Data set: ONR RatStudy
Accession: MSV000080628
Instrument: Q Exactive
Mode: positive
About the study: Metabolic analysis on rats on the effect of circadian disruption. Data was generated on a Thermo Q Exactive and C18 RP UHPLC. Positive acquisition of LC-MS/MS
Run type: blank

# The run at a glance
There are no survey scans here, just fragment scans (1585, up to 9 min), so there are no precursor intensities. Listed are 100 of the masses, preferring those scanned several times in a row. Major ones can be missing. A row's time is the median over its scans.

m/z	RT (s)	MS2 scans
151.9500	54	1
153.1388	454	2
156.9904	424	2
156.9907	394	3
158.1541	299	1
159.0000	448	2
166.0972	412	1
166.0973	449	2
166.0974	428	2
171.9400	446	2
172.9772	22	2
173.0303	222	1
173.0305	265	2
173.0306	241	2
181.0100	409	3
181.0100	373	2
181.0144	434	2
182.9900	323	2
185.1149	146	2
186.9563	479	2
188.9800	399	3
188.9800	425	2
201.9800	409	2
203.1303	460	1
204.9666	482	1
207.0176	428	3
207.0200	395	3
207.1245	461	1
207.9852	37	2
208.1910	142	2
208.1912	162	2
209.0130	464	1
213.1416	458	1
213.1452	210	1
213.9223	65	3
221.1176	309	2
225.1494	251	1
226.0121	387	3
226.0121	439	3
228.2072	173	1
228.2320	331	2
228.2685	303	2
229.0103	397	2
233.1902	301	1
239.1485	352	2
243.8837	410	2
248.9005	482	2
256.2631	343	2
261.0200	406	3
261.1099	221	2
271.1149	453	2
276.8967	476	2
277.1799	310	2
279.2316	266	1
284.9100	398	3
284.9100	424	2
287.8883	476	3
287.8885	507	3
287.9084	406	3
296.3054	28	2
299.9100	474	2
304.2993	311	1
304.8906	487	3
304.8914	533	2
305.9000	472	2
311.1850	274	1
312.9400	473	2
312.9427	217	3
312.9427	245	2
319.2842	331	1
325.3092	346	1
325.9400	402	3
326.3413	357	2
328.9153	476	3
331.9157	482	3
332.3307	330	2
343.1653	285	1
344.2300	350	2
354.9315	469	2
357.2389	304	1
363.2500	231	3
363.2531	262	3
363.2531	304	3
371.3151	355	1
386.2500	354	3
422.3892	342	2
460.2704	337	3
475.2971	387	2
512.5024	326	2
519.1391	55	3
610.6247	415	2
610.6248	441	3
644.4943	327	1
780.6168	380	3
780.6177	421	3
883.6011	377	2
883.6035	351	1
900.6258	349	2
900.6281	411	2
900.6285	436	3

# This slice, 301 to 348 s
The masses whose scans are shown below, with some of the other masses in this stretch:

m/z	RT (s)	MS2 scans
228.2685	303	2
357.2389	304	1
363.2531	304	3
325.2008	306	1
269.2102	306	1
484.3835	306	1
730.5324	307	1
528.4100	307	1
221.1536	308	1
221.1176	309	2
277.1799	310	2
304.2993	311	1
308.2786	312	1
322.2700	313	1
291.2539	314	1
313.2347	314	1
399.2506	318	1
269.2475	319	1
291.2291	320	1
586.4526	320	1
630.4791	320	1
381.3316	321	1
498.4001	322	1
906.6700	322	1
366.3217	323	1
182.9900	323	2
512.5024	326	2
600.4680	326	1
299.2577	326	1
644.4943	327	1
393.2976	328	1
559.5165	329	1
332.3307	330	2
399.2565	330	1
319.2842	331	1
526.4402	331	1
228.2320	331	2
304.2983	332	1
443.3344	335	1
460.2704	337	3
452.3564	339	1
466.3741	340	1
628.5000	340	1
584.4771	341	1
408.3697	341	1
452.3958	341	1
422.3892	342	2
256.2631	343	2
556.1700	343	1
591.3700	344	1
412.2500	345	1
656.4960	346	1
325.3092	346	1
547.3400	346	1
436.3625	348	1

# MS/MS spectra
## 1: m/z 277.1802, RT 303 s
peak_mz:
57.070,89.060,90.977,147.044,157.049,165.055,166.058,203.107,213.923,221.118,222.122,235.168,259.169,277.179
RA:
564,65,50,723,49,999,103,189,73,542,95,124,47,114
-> Likely 3,5-Di-tert-butyl-4-hydroxycinnamic acid, (E)-, CC(C)(C)c1cc(C=CC(=O)O)cc(C(C)(C)C)c1O (C17H24O3, [M+H]+).
Fragment ions: 57.070: C4H9+; 147.044: C9H7O2+ coumaroyl acylium; 165.055: C9H9O3+; 203.107: C13H15O2+; 221.118: C13H17O3+; 235.168: C15H23O2+; 259.169: C17H23O2+; 277.179: C17H25O3+ precursor
Ranked candidates for C17H24O3 [M+H]+: 3,5-Di-tert-butyl-4-hydroxycinnamic acid, (E)-, CC(C)(C)c1cc(C=CC(=O)O)cc(C(C)(C)C)c1O: 0.71; 6,8-ditert-butyl-2-hydroxy-2,3-dihydrochromen-4-one, CC(C)(C)c1cc2c(c(C(C)(C)C)c1)OC(O)CC2=O: 0.04; something else: 0.25

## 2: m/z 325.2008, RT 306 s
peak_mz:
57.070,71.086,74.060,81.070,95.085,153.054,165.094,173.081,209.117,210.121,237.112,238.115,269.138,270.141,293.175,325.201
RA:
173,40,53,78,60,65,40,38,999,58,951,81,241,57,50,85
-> C18H29O5+; most likely C18H28O5 as [M+H]+. No structure assigned.
Fragment ions: 57.070: C4H9+; 71.086: C5H11+; 81.070: C6H9+; 95.085: C7H11+; 153.054: C8H9O3+; 209.117: C12H17O3+; 237.112: C13H17O4+; 269.138: C14H21O5+; 293.175: C17H25O4+; 325.201: C18H29O5+ precursor

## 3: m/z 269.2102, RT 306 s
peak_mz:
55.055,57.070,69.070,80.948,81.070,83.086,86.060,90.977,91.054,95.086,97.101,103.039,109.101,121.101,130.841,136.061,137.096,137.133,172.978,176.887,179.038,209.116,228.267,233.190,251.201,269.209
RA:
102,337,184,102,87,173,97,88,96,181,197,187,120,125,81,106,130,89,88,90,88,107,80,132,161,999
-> Best ion formula, uncertain: C16H29O3+.
Fragment ions: 55.055: C4H7+; 57.070: C4H9+; 69.070: C5H9+; 81.070: C6H9+; 83.086: C6H11+; 91.054: C7H7+; 95.086: C7H11+; 97.101: C7H13+; 103.039: C4H7O3+; 109.101: C8H13+; 121.101: C9H13+; 137.096: C9H13O+; 137.133: C10H17+; 233.190: C16H25O+; 251.201: C16H27O2+; 269.209: C16H29O3+ precursor

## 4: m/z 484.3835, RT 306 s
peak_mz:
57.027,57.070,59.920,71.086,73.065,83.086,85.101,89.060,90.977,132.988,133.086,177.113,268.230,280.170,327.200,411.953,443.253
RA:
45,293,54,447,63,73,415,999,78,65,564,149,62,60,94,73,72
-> [M+NH4]+ of C24H50O8; a weak lead is CCCCCCCCCCOCCOCCOCCOCCOCCOCCOCCO or something close to it. Likely class: Organooxygen compounds.
Fragment ions: 57.070: C4H9+; 71.086: C5H11+; 73.065: C4H9O+; 83.086: C6H11+; 85.101: C6H13+; 89.060: C4H9O2+; 133.086: C6H13O3+; 177.113: C8H17O4+; 327.200: C14H31O8+

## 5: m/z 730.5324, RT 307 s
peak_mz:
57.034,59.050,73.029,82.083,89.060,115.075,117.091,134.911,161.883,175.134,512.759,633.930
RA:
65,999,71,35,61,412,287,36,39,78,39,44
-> Best ion formula, uncertain: C36H76NO13+. Another ion of the same compound would help confirm this.
Fragment ions: 57.034: C3H5O+; 59.050: C3H7O+; 73.029: C3H5O2+; 89.060: C4H9O2+; 115.075: C6H11O2+; 117.091: C6H13O2+; 175.134: C9H19O3+

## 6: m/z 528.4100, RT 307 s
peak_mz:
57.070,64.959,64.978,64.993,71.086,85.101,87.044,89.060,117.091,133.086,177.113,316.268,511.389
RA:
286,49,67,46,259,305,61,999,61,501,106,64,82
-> Likely CCCCCCCCCCOCCOCCOCCOCCOCCOCCOCCOCCO or a close isomer (C26H54O9, [M+NH4]+).
Fragment ions: 57.070: C4H9+; 71.086: C5H11+; 85.101: C6H13+; 87.044: C4H7O2+; 89.060: C4H9O2+; 117.091: C6H13O2+; 133.086: C6H13O3+; 177.113: C8H17O4+; 511.389: C26H55O9+

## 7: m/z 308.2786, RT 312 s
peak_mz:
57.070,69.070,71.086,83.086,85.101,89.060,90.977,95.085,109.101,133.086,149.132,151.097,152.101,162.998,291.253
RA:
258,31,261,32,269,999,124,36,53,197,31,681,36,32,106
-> C16H38NO4+; most likely C16H34O4 as [M+NH4]+. No structure assigned. Likely class: Organooxygen compounds.
Fragment ions: 57.070: C4H9+; 71.086: C5H11+; 85.101: C6H13+; 109.101: C8H13+; 151.097: C6H15O4+; 291.253: C16H35O4+
Ranked candidates for C16H34O4 [M+NH4]+: 2-[2-(2-decoxyethoxy)ethoxy]ethanol, CCCCCCCCCCOCCOCCOCCO: 0.49; 2-[2-[2-(8-methylnonoxy)ethoxy]ethoxy]ethanol, CC(C)CCCCCCCOCCOCCOCCO: 0.14; 2-[2-[2-(3-methylnonoxy)ethoxy]ethoxy]ethanol, CCCCCCC(C)CCOCCOCCOCCO: 0.06; 2-[2-[2-(7-methylnonoxy)ethoxy]ethoxy]ethanol, CCC(C)CCCCCCOCCOCCOCCO: 0.04; something else: 0.27

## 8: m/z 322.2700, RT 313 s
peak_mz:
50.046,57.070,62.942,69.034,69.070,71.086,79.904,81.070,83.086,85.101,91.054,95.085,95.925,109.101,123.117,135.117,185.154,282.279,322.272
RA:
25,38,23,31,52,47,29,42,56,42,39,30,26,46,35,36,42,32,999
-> Composition C18H37NNaO2+; not identified further. Another ion of the same compound would help confirm this.
Fragment ions: 57.070: C4H9+; 69.034: C4H5O+; 69.070: C5H9+; 71.086: C5H11+; 81.070: C6H9+; 83.086: C6H11+; 85.101: C6H13+; 91.054: C7H7+; 95.085: C7H11+; 109.101: C8H13+; 123.117: C9H15+; 135.117: C10H15+; 185.154: C11H21O2+; 282.279: C18H36NO+; 322.272: C18H37NNaO2+ precursor

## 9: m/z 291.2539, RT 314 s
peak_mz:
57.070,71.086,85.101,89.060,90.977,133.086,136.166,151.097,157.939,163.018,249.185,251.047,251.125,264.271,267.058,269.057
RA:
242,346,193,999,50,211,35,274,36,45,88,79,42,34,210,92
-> Appears at about the same time as scan 7, and together they fit one molecule, C16H34O4, as [M+NH4]+ there and [M+H]+ here. Likely 2-[2-(2-decoxyethoxy)ethoxy]ethanol, CCCCCCCCCCOCCOCCOCCO or a close isomer (C16H34O4, [M+H]+). Likely class: Organooxygen compounds.
Fragment ions: 57.070: C4H9+; 71.086: C5H11+; 85.101: C6H13+; 151.097: C6H15O4+

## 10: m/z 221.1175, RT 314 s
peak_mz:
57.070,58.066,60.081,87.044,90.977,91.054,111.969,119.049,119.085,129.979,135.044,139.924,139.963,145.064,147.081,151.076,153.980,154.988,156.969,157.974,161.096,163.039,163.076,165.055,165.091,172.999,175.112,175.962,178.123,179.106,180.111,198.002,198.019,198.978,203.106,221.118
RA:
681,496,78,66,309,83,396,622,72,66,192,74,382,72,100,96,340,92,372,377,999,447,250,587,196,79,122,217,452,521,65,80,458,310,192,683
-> Composition C13H17O3+; not identified further.
Fragment ions: 57.070: C4H9+; 87.044: C4H7O2+; 91.054: C7H7+; 119.049: C8H7O+; 119.085: C9H11+; 135.044: C8H7O2+; 145.064: C10H9O+; 147.081: C10H11O+; 151.076: C9H11O2+; 161.096: C11H13O+; 163.039: C9H7O3+; 163.076: C10H11O2+; 165.055: C9H9O3+; 165.091: C10H13O2+; 175.112: C12H15O+; 179.106: C11H15O2+; 203.106: C13H15O2+; 221.118: C13H17O3+ precursor

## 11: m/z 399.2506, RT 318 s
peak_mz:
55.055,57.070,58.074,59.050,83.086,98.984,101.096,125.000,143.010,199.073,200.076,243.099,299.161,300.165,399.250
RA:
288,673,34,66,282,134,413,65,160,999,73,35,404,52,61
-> Composition C18H40O7P+; not identified further. Likely class: Organic phosphoric acids and derivatives.
Fragment ions: 55.055: C4H7+; 57.070: C4H9+; 59.050: C3H7O+; 83.086: C6H11+; 98.984: H4O4P+; 101.096: C6H13O+; 125.000: C2H6O4P+; 143.010: C2H8O5P+; 199.073: C6H16O5P+; 299.161: C12H28O6P+; 399.250: C18H40O7P+ precursor

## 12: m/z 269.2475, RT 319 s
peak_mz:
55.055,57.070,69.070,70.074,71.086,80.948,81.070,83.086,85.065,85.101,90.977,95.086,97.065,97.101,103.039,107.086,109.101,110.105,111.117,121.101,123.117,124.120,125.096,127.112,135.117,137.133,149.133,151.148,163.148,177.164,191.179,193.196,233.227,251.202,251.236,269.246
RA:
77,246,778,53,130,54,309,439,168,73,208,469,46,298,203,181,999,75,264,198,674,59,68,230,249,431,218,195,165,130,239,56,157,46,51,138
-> C17H33O2+; most likely C17H32O2 as [M+H]+. No structure assigned.
Fragment ions: 55.055: C4H7+; 57.070: C4H9+; 69.070: C5H9+; 71.086: C5H11+; 81.070: C6H9+; 83.086: C6H11+; 85.065: C5H9O+; 85.101: C6H13+; 95.086: C7H11+; 97.065: C6H9O+; 97.101: C7H13+; 107.086: C8H11+; 109.101: C8H13+; 111.117: C8H15+; 121.101: C9H13+; 123.117: C9H15+; 125.096: C8H13O+; 127.112: C8H15O+; 135.117: C10H15+; 137.133: C10H17+; 151.148: C11H19+; 191.179: C14H23+; 193.196: C14H25+; 233.227: C17H29+; 251.236: C17H31O+; 269.246: C17H33O2+ precursor
Ranked candidates for C17H32O2 [M+H]+: CC(O)CC1C(C)(O)CCC2C(C)(C)CCCC21C: 0.16; something else: 0.84

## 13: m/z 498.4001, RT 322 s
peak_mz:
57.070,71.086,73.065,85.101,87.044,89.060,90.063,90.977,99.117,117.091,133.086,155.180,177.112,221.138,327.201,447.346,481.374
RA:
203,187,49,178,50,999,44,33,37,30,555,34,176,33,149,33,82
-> C25H56NO8+; most likely C25H52O8 as [M+NH4]+. No structure assigned. Likely class: Organooxygen compounds.
Fragment ions: 57.070: C4H9+; 71.086: C5H11+; 73.065: C4H9O+; 85.101: C6H13+; 87.044: C4H7O2+; 89.060: C4H9O2+; 133.086: C6H13O3+; 177.112: C8H17O4+; 327.201: C14H31O8+; 481.374: C25H53O8+
Ranked candidates for C25H52O8 [M+NH4]+: CCCCCCCCCCCOCCOCCOCCOCCOCCOCCOCCO: 0.47; something else: 0.53

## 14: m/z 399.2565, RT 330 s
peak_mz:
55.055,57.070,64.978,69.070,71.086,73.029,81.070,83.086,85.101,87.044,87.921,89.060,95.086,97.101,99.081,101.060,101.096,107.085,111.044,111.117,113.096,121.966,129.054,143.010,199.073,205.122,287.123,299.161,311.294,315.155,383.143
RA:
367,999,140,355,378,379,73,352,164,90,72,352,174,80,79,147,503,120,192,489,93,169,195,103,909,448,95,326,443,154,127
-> By mass alone: 111.117 C8H15+, 97.101 C7H13+, 95.086 C7H11+, 89.060 C4H9O2+, 87.044 C4H7O2+, 85.101 C6H13+, 83.086 C6H11+, 73.029 C3H5O2+, 71.086 C5H11+, 69.070 C5H9+, 57.070 C4H9+, 55.055 C4H7+. Often a marker: 89.060 (polyethylene glycol unit); isomers are possible. No formula scored well. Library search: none.

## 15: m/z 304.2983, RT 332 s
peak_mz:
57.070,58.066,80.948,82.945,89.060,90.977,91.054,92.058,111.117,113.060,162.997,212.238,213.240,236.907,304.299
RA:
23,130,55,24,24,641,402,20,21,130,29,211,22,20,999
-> Composition C21H38N+; not identified further. This scan alone may not settle the call.

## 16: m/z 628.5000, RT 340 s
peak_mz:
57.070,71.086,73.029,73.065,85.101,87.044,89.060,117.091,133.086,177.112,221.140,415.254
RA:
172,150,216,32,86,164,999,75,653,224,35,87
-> [M+NH4]+ of C32H66O10; a weak lead is CCCCCCCCCCCCCCOCCOCCOCCOCCOCCOCCOCCOCCOCCO or something close to it. Likely class: Organooxygen compounds.
Fragment ions: 57.070: C4H9+; 71.086: C5H11+; 73.029: C3H5O2+; 85.101: C6H13+; 87.044: C4H7O2+; 89.060: C4H9O2+; 117.091: C6H13O2+; 133.086: C6H13O3+; 177.112: C8H17O4+; 415.254: C18H39O10+

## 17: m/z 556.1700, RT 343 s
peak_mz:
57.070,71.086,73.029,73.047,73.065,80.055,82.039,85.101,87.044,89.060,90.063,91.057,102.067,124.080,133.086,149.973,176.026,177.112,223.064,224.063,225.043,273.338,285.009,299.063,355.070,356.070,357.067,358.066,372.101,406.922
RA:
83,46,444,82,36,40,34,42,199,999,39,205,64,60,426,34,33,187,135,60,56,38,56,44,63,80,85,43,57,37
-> By mass alone: 89.060 C4H9O2+, 87.044 C4H7O2+, 73.029 C3H5O2+, 57.070 C4H9+. Often a marker: 89.060 (polyethylene glycol unit); isomers are possible. No formula scored well. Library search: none.

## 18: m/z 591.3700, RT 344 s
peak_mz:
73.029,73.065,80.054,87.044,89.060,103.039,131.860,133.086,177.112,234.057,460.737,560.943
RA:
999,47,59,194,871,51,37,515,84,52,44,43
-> By mass alone: 103.039 C4H7O3+, 89.060 C4H9O2+, 87.044 C4H7O2+, 73.029 C3H5O2+. Often a marker: 89.060 (polyethylene glycol unit); isomers are possible. No formula scored well. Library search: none.

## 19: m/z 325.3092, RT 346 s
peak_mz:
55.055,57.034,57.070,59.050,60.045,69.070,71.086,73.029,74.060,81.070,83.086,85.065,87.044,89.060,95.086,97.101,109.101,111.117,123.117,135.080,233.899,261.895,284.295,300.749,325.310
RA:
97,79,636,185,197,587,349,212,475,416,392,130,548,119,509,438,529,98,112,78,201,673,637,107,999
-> By mass alone: 123.117 C9H15+, 111.117 C8H15+, 109.101 C8H13+, 97.101 C7H13+, 89.060 C4H9O2+, 87.044 C4H7O2+, 83.086 C6H11+, 81.070 C6H9+, 74.060 C3H8NO+, 73.029 C3H5O2+, 71.086 C5H11+, 69.070 C5H9+, 60.045 C2H6NO+, 59.050 C3H7O+, 57.070 C4H9+, 57.034 C3H5O+, 55.055 C4H7+. Often a marker: 89.060 (polyethylene glycol unit); isomers are possible. No formula scored well. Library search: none.

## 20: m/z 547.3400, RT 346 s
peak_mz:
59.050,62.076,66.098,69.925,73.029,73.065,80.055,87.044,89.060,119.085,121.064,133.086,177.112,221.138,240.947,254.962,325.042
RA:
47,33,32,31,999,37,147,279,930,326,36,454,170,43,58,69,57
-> By mass alone: 89.060 C4H9O2+, 87.044 C4H7O2+, 73.029 C3H5O2+. Often a marker: 89.060 (polyethylene glycol unit); isomers are possible. No formula scored well. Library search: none.

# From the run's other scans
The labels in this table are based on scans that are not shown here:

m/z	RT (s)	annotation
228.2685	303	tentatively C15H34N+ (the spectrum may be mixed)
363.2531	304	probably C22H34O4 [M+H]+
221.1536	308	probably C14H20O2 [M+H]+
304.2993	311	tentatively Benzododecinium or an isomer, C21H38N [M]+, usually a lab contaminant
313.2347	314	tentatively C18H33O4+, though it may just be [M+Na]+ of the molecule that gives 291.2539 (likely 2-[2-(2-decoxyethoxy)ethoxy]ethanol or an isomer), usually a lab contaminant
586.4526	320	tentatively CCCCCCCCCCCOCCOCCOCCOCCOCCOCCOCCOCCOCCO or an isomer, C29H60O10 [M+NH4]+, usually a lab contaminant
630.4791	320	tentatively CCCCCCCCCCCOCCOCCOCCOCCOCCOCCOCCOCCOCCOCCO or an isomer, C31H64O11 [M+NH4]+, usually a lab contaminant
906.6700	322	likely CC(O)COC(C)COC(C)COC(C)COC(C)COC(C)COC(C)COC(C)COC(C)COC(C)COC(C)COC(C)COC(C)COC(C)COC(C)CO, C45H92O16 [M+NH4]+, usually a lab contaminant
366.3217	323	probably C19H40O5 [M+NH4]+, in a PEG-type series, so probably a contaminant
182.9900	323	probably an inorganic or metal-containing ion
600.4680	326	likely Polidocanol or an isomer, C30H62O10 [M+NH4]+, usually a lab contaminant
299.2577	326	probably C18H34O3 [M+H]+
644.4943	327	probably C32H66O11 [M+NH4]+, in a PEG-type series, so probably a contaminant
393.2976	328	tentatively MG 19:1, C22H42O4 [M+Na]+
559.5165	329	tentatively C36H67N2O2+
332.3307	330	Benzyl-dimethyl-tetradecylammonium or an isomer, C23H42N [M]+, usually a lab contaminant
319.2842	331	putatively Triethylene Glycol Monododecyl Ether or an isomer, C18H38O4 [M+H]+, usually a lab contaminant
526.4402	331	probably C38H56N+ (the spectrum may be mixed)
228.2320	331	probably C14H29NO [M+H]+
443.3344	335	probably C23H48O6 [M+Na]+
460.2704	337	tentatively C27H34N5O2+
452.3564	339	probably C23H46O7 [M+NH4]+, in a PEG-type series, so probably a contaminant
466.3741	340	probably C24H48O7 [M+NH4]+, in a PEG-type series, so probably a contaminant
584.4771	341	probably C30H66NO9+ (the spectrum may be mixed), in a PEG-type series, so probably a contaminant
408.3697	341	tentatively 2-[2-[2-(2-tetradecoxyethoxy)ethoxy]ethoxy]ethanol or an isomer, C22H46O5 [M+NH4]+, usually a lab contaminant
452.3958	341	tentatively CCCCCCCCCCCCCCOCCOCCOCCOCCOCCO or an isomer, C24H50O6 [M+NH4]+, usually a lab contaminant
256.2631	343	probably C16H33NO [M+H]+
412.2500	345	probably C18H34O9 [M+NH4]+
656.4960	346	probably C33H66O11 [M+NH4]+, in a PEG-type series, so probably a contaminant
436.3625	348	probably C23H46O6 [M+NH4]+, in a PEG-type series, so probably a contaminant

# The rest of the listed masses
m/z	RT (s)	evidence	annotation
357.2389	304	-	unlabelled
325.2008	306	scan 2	probably C18H28O5 [M+H]+
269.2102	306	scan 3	tentatively C16H29O3+
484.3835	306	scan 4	tentatively CCCCCCCCCCOCCOCCOCCOCCOCCOCCOCCO or an isomer, C24H50O8 [M+NH4]+, usually a lab contaminant
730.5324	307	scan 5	tentatively C36H76NO13+
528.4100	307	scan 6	likely CCCCCCCCCCOCCOCCOCCOCCOCCOCCOCCOCCO or an isomer, C26H54O9 [M+NH4]+, usually a lab contaminant
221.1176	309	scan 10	C13H17O3+
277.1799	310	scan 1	likely 3,5-Di-tert-butyl-4-hydroxycinnamic acid, (E)-, C17H24O3 [M+H]+, usually a lab contaminant
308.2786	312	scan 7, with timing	probably [M+NH4]+ of the molecule that gives 291.2539 (likely 2-[2-(2-decoxyethoxy)ethoxy]ethanol or an isomer), usually a lab contaminant
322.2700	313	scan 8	probably C18H37NNaO2+
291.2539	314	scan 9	likely 2-[2-(2-decoxyethoxy)ethoxy]ethanol or an isomer, C16H34O4 [M+H]+, usually a lab contaminant
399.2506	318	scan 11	C18H40O7P+
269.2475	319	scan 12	probably C17H32O2 [M+H]+
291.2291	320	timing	probably [M+Na]+ of the molecule that gives 269.2475 (C17H32O2)
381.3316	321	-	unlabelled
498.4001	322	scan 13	probably C25H52O8 [M+NH4]+, in a PEG-type series, so probably a contaminant
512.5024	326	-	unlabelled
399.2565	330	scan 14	unlabelled
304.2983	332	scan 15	probably C21H38N+
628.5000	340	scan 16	tentatively CCCCCCCCCCCCCCOCCOCCOCCOCCOCCOCCOCCOCCOCCO or an isomer, C32H66O10 [M+NH4]+, usually a lab contaminant
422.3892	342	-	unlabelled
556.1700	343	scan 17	unlabelled
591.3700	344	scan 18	unlabelled
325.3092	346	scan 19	unlabelled
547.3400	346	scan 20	unlabelled

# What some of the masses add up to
- At 314 s, 2 masses probably come from one molecule, likely 2-[2-(2-decoxyethoxy)ethoxy]ethanol or an isomer (C16H34O4), usually a lab contaminant: 291.2539 [M+H]+ and 308.2786 [M+NH4]+.
- At 319 s, 2 masses probably come from one molecule, C17H32O2: 269.2475 [M+H]+ and 291.2291 [M+Na]+.